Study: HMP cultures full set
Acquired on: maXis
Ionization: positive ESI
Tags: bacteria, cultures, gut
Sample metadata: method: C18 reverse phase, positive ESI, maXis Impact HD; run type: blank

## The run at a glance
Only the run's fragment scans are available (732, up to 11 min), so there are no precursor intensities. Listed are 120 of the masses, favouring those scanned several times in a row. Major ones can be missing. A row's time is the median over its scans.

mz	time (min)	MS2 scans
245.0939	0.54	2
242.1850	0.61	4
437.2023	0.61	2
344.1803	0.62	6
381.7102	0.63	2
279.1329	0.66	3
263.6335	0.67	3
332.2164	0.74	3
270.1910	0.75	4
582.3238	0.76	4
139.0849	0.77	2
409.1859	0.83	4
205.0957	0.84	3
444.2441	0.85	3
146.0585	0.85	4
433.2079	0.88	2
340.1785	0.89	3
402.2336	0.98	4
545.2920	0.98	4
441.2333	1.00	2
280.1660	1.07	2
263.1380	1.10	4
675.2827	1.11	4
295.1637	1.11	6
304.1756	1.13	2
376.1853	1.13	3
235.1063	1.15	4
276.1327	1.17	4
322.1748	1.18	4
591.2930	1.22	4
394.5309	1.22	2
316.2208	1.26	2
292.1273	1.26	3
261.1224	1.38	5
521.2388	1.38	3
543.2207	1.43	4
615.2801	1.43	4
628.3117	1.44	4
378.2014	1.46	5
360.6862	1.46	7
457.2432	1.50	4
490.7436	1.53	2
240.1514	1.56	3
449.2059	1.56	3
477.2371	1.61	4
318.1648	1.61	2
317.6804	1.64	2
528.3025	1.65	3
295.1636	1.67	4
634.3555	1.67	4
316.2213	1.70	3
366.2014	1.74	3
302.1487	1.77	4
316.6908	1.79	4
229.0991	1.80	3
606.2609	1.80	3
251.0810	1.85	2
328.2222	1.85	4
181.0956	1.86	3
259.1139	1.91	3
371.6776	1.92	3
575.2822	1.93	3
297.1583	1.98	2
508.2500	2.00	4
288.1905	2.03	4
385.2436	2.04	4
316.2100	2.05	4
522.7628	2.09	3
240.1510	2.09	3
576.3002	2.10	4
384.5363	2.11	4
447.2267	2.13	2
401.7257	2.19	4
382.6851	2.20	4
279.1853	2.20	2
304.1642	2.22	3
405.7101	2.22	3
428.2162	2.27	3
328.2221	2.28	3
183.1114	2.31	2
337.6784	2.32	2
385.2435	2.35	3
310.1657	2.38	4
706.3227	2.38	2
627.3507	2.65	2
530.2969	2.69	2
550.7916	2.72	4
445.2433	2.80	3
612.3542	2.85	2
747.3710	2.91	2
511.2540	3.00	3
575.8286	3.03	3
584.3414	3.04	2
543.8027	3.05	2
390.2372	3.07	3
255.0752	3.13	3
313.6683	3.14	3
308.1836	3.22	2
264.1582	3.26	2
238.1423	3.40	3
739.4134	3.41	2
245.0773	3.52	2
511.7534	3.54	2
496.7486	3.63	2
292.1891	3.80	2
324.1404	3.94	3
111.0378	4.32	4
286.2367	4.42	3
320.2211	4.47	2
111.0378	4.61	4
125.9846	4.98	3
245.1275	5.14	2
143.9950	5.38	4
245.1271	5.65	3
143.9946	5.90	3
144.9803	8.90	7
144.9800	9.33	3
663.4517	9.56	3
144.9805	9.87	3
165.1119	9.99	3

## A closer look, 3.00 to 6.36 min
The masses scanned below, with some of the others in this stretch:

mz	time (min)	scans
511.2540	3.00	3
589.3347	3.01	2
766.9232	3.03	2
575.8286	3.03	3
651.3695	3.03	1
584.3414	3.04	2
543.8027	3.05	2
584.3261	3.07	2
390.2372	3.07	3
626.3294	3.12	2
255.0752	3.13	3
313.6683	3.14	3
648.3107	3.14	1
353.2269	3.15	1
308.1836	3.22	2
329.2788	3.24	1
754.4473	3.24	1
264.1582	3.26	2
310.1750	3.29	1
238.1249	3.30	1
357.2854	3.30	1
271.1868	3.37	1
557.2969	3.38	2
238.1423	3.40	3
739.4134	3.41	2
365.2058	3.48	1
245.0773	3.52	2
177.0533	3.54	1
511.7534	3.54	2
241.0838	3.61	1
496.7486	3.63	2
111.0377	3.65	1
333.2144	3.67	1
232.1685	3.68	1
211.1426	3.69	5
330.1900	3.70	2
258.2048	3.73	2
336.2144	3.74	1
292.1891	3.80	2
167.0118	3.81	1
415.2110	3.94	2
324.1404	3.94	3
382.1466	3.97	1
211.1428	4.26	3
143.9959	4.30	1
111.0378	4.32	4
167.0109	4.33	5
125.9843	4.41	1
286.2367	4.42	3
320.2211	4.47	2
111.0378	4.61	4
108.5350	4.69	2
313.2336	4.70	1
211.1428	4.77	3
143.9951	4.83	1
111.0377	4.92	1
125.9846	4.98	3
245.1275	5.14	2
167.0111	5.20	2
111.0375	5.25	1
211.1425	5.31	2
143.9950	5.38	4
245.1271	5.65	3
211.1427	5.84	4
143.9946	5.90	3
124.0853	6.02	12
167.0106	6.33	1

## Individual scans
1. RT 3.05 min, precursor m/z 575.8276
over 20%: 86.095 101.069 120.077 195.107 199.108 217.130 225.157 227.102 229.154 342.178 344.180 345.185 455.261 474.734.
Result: Low-mass fragments fit 101.069 C4H9N2O+, 86.095 C5H12N+.

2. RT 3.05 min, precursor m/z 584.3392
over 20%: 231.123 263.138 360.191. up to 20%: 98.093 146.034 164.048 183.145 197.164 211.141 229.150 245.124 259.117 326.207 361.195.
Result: Ion C31H46N5O6+, likely [M+H]+ of C31H45N5O6; structure open. Estimated probability 0.87. Class: Polypeptides. This scan alone may not settle the call.
Peak formulas, by exact mass:
146.034 C7H4N3O+
197.164 C11H21N2O+
259.117 C13H15N4O2+
263.138 C14H19N2O3+
326.207 C21H28NO2+

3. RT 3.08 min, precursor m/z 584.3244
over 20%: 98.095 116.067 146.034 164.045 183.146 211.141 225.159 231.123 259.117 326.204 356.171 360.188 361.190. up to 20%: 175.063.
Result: Low-mass fragments fit 98.095 C6H12N+.

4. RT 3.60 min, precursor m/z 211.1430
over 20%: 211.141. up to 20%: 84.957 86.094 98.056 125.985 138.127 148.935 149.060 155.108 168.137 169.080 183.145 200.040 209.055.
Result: Ion formula probably C11H19N2O2+. This scan alone may not settle the call.

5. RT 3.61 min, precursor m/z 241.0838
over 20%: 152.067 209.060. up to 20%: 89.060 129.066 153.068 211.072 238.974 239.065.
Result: Ion formula probably C15H13O3+. This scan alone may not settle the call.

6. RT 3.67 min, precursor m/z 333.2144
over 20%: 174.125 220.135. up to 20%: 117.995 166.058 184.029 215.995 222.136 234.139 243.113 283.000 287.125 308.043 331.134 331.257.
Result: Ion formula probably C19H29N2O3+. This scan alone may not settle the call.

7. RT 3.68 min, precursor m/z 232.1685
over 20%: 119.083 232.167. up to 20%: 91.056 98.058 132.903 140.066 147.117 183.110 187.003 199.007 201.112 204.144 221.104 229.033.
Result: Ion formula probably C15H22NO+.

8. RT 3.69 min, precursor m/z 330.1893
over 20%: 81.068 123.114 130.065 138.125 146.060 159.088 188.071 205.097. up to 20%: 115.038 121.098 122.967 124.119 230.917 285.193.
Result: Ion formula probably C16H28NO6+. This scan alone may not settle the call. Much of the strong signal is not assigned to this ion.

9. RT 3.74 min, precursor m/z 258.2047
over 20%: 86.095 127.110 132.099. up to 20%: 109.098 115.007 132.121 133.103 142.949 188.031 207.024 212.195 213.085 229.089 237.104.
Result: Ion C14H28NO3+, likely [M+H]+ of C14H27NO3; structure open. Estimated probability 0.86. Class: Carboxylic acids and derivatives. This scan alone may not settle the call.
Peak formulas, by exact mass:
86.095 C5H12N+
127.110 C8H15O+
132.099 C6H14NO2+

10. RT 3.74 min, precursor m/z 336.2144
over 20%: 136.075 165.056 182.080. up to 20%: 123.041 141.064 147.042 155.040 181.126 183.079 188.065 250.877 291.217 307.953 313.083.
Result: Tentatively C10:0 N-Acyl Tyrosine, CCCCCCCCCC(=O)NC(Cc1ccc(O)cc1)C(=O)O or a related isomer (C19H29NO4, [M+H]+). This scan alone may not settle the call. Estimated probability 0.68.
Peak formulas, by exact mass:
136.075 C8H10NO+
147.042 C9H7O2+
165.056 C12H7N+•
182.080 C9H12NO3+
183.079 C13H11O+
Candidates for C19H29NO4 [M+H]+, with the chance of each:
C10:0 N-Acyl Tyrosine, CCCCCCCCCC(=O)NC(Cc1ccc(O)cc1)C(=O)O, p=0.34
none of these, p=0.66

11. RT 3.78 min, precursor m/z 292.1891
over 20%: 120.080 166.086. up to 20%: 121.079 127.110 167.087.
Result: [M+H]+ of C17H25NO3; best candidate, uncertain: Phe-C8:0, CCCCCCCC(=O)NC(Cc1ccccc1)C(=O)O. Estimated probability 0.69. Class: Carboxylic acids and derivatives.
Peak formulas, by exact mass:
120.080 C8H10N+
127.110 C8H15O+
166.086 C9H12NO2+
Candidates for C17H25NO3 [M+H]+, with the chance of each:
Phe-C8:0, CCCCCCCC(=O)NC(Cc1ccccc1)C(=O)O, p=0.69
none of these, p=0.31

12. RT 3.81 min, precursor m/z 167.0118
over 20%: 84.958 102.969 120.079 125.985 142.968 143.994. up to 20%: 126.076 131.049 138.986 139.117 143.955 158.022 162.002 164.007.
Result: Likely inorganic or metal-containing ion. Estimated probability 0.80.

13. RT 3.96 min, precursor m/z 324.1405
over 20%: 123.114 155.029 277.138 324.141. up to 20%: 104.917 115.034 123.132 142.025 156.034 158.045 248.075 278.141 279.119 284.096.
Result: Ion C14H23NNaO6+, likely [M+Na]+ of C14H23NO6; structure open. Estimated probability 0.89. Class: Fatty Acyls. This scan alone may not settle the call.
Peak formulas, by exact mass:
155.029 C5H8NaO4+
279.119 C13H20NaO5+ (CH3NO lost)
324.141 C14H23NNaO6+ precursor

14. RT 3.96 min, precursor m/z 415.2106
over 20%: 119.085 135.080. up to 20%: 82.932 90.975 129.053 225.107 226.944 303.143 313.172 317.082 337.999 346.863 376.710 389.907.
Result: Ion formula probably C24H31O6+. Estimated probability 0.58.
Peak formulas, by exact mass:
119.085 C9H11+
129.053 C6H9O3+
135.080 C9H11O+
Candidates, with the chance of each:
Dimethyldibenzylidene sorbitol, Cc1ccc(C2OC3COC(c4ccc(C)c(C)c4)OC3C(C(O)CO)O2)cc1C as [M+H]+, p=0.14
CCc1ccc(C2OC3COC(c4ccc(CC)cc4)OC3C(C(O)CO)O2)cc1 as [M+H]+, p=0.08
Schizandrin, COc1cc2c(c(OC)c1OC)-c1c(cc(OC)c(OC)c1OC)CC(C)(O)C(C)C2 as [M+H-H2O]+, p=0.03
none of these, p=0.75

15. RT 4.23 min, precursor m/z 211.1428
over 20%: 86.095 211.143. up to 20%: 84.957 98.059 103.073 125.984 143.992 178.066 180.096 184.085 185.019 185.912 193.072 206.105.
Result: Ion formula C11H19N2O2+; adduct and structure open. This scan alone may not settle the call.

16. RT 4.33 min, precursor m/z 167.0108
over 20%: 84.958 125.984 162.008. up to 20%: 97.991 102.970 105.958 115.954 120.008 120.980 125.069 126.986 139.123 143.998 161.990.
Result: Likely inorganic or metal-containing ion. Estimated probability 0.80.

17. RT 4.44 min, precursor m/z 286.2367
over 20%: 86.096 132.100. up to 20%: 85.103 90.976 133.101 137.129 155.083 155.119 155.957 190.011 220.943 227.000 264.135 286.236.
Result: Tentatively Leu-C10:0, CCCCCCCCCC(=O)NC(CC(C)C)C(=O)O or a related isomer (C16H31NO3, [M+H]+). Estimated probability 0.58. Class: Carboxylic acids and derivatives.
Peak formulas, by exact mass:
86.096 C5H12N+
132.100 C6H14NO2+
286.236 C16H32NO3+ precursor
Candidates for C16H31NO3 [M+H]+, with the chance of each:
Leu-C10:0, CCCCCCCCCC(=O)NC(CC(C)C)C(=O)O, p=0.34
2-(decanoylamino)hexanoic acid, CCCCCCCCCC(=O)NC(CCCC)C(=O)O, p=0.22
2-(decanoylamino)-3-methylpentanoic acid, CCCCCCCCCC(=O)NC(C(=O)O)C(C)CC (in silico), p=0.05
none of these, p=0.39

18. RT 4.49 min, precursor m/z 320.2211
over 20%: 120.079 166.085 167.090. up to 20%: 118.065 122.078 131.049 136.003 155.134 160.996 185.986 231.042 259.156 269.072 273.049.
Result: [M+H]+ of C19H29NO3; probably Phe-C10:0, CCCCCCCCCC(=O)NC(Cc1ccccc1)C(=O)O or a near isomer. Estimated probability 0.74. Class: Carboxylic acids and derivatives.
Peak formulas, by exact mass:
120.079 C8H10N+
131.049 C9H7O+
166.085 C9H12NO2+
Candidates for C19H29NO3 [M+H]+, with the chance of each:
Phe-C10:0, CCCCCCCCCC(=O)NC(Cc1ccccc1)C(=O)O, p=0.45
2-(3,7-dimethyloctanoylamino)-3-phenylpropanoic acid, CC(C)CCCC(C)CC(=O)NC(Cc1ccccc1)C(=O)O, p=0.12
none of these, p=0.43

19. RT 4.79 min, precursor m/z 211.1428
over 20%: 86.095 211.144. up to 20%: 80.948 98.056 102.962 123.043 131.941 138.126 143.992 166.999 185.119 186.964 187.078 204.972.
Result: Ion formula C11H19N2O2+; adduct and structure open. This scan alone may not settle the call.

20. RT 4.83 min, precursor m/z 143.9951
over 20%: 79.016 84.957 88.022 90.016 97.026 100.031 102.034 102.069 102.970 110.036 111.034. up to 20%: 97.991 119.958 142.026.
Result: Unassigned.

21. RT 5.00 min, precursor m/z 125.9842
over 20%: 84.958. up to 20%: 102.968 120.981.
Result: Probably not a sample metabolite as such: calcium adduct ion, CaC3H4NO2+. Estimated probability 0.89.

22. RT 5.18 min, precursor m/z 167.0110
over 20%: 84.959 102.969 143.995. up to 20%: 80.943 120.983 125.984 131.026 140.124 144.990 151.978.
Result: Probably not a sample metabolite as such: calcium adduct ion, CaC3H8N2O2Na+. Estimated probability 0.86.

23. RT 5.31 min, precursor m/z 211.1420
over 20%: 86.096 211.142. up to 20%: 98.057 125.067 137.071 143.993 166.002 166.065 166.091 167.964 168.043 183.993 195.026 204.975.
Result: Low-mass fragments fit 86.096 C5H12N+.

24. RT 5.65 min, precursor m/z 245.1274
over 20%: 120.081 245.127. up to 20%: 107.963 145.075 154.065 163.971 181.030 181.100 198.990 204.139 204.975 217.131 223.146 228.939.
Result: Ion formula C14H17N2O2+; adduct and structure open. This scan alone may not settle the call.

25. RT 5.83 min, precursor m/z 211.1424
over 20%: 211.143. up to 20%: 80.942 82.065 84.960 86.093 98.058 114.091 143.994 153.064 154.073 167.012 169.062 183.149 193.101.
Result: Ion formula C11H19N2O2+; adduct and structure open. This scan alone may not settle the call.

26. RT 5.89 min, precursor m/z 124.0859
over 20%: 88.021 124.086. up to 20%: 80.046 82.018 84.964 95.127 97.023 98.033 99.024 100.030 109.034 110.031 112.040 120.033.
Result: Ion formula probably C6H10N3+. This scan alone may not settle the call.

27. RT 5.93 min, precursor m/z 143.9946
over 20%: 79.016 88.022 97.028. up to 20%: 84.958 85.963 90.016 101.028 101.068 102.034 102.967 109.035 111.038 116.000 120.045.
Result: Unknown.

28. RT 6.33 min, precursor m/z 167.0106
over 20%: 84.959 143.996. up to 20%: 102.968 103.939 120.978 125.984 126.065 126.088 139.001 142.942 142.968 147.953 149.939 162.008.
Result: Likely inorganic or metal-containing ion. Estimated probability 0.80.

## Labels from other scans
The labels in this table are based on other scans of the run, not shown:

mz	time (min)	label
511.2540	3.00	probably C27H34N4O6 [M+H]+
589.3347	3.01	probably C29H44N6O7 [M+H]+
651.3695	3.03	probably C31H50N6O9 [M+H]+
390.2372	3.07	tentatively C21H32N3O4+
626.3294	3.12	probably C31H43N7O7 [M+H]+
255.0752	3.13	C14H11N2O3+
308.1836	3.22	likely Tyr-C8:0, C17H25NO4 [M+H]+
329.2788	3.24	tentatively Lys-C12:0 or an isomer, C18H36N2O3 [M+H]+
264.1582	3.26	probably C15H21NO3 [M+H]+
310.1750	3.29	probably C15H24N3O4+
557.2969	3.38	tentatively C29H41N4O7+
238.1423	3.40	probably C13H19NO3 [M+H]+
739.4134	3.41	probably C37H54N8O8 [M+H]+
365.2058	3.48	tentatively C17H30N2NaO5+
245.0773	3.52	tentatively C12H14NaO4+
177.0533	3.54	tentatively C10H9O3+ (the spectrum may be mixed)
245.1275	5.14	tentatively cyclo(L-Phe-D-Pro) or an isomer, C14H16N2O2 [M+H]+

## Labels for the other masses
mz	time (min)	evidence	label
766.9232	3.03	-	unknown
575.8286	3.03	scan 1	unknown
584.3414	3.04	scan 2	probably C31H45N5O6 [M+H]+
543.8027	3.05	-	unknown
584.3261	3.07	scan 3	unknown
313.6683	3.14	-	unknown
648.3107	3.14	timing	probably [M+Na]+ of the molecule that gives 626.3294 (C31H43N7O7)
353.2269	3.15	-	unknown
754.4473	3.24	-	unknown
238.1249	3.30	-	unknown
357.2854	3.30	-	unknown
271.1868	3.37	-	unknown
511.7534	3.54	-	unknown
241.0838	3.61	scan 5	tentatively C15H13O3+
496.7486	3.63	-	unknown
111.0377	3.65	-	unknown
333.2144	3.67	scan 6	tentatively C19H29N2O3+
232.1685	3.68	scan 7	tentatively C15H22NO+
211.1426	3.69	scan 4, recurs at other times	tentatively C11H19N2O2+ (perhaps background, or a peak's tail)
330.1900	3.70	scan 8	tentatively C16H28NO6+ (the spectrum may be mixed)
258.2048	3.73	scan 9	probably C14H27NO3 [M+H]+
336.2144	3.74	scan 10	tentatively C10:0 N-Acyl Tyrosine or an isomer, C19H29NO4 [M+H]+
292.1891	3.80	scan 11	tentatively Phe-C8:0, C17H25NO3 [M+H]+
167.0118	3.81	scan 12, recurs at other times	probably an inorganic or metal-containing ion (perhaps background, or a peak's tail)
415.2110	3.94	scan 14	tentatively C24H31O6+
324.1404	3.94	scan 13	probably C14H23NO6 [M+Na]+
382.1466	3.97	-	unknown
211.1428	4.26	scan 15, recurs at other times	probably C11H19N2O2+ (perhaps background, or a peak's tail)
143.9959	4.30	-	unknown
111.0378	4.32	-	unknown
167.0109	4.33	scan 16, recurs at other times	probably an inorganic or metal-containing ion (perhaps background, or a peak's tail)
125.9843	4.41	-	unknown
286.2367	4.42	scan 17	tentatively Leu-C10:0 or an isomer, C16H31NO3 [M+H]+
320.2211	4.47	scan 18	likely Phe-C10:0 or an isomer, C19H29NO3 [M+H]+
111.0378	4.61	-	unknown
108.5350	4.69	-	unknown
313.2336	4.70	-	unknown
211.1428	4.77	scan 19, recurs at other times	probably C11H19N2O2+ (perhaps background, or a peak's tail)
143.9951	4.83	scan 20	unknown
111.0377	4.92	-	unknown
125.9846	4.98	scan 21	probably a calcium adduct ion
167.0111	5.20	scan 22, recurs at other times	probably a calcium adduct ion (perhaps background, or a peak's tail)
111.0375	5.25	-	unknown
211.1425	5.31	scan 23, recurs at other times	unknown (perhaps background, or a peak's tail)
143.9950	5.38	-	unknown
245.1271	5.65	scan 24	probably C14H17N2O2+
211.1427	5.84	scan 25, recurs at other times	probably C11H19N2O2+ (perhaps background, or a peak's tail)
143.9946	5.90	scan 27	unknown
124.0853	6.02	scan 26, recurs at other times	tentatively C6H10N3+ (perhaps background, or a peak's tail)
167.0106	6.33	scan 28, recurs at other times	probably an inorganic or metal-containing ion (perhaps background, or a peak's tail)

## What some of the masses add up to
- At 3.12 min, 2 masses probably come from one molecule, C31H43N7O7: 626.3294 [M+H]+ and 648.3107 [M+Na]+.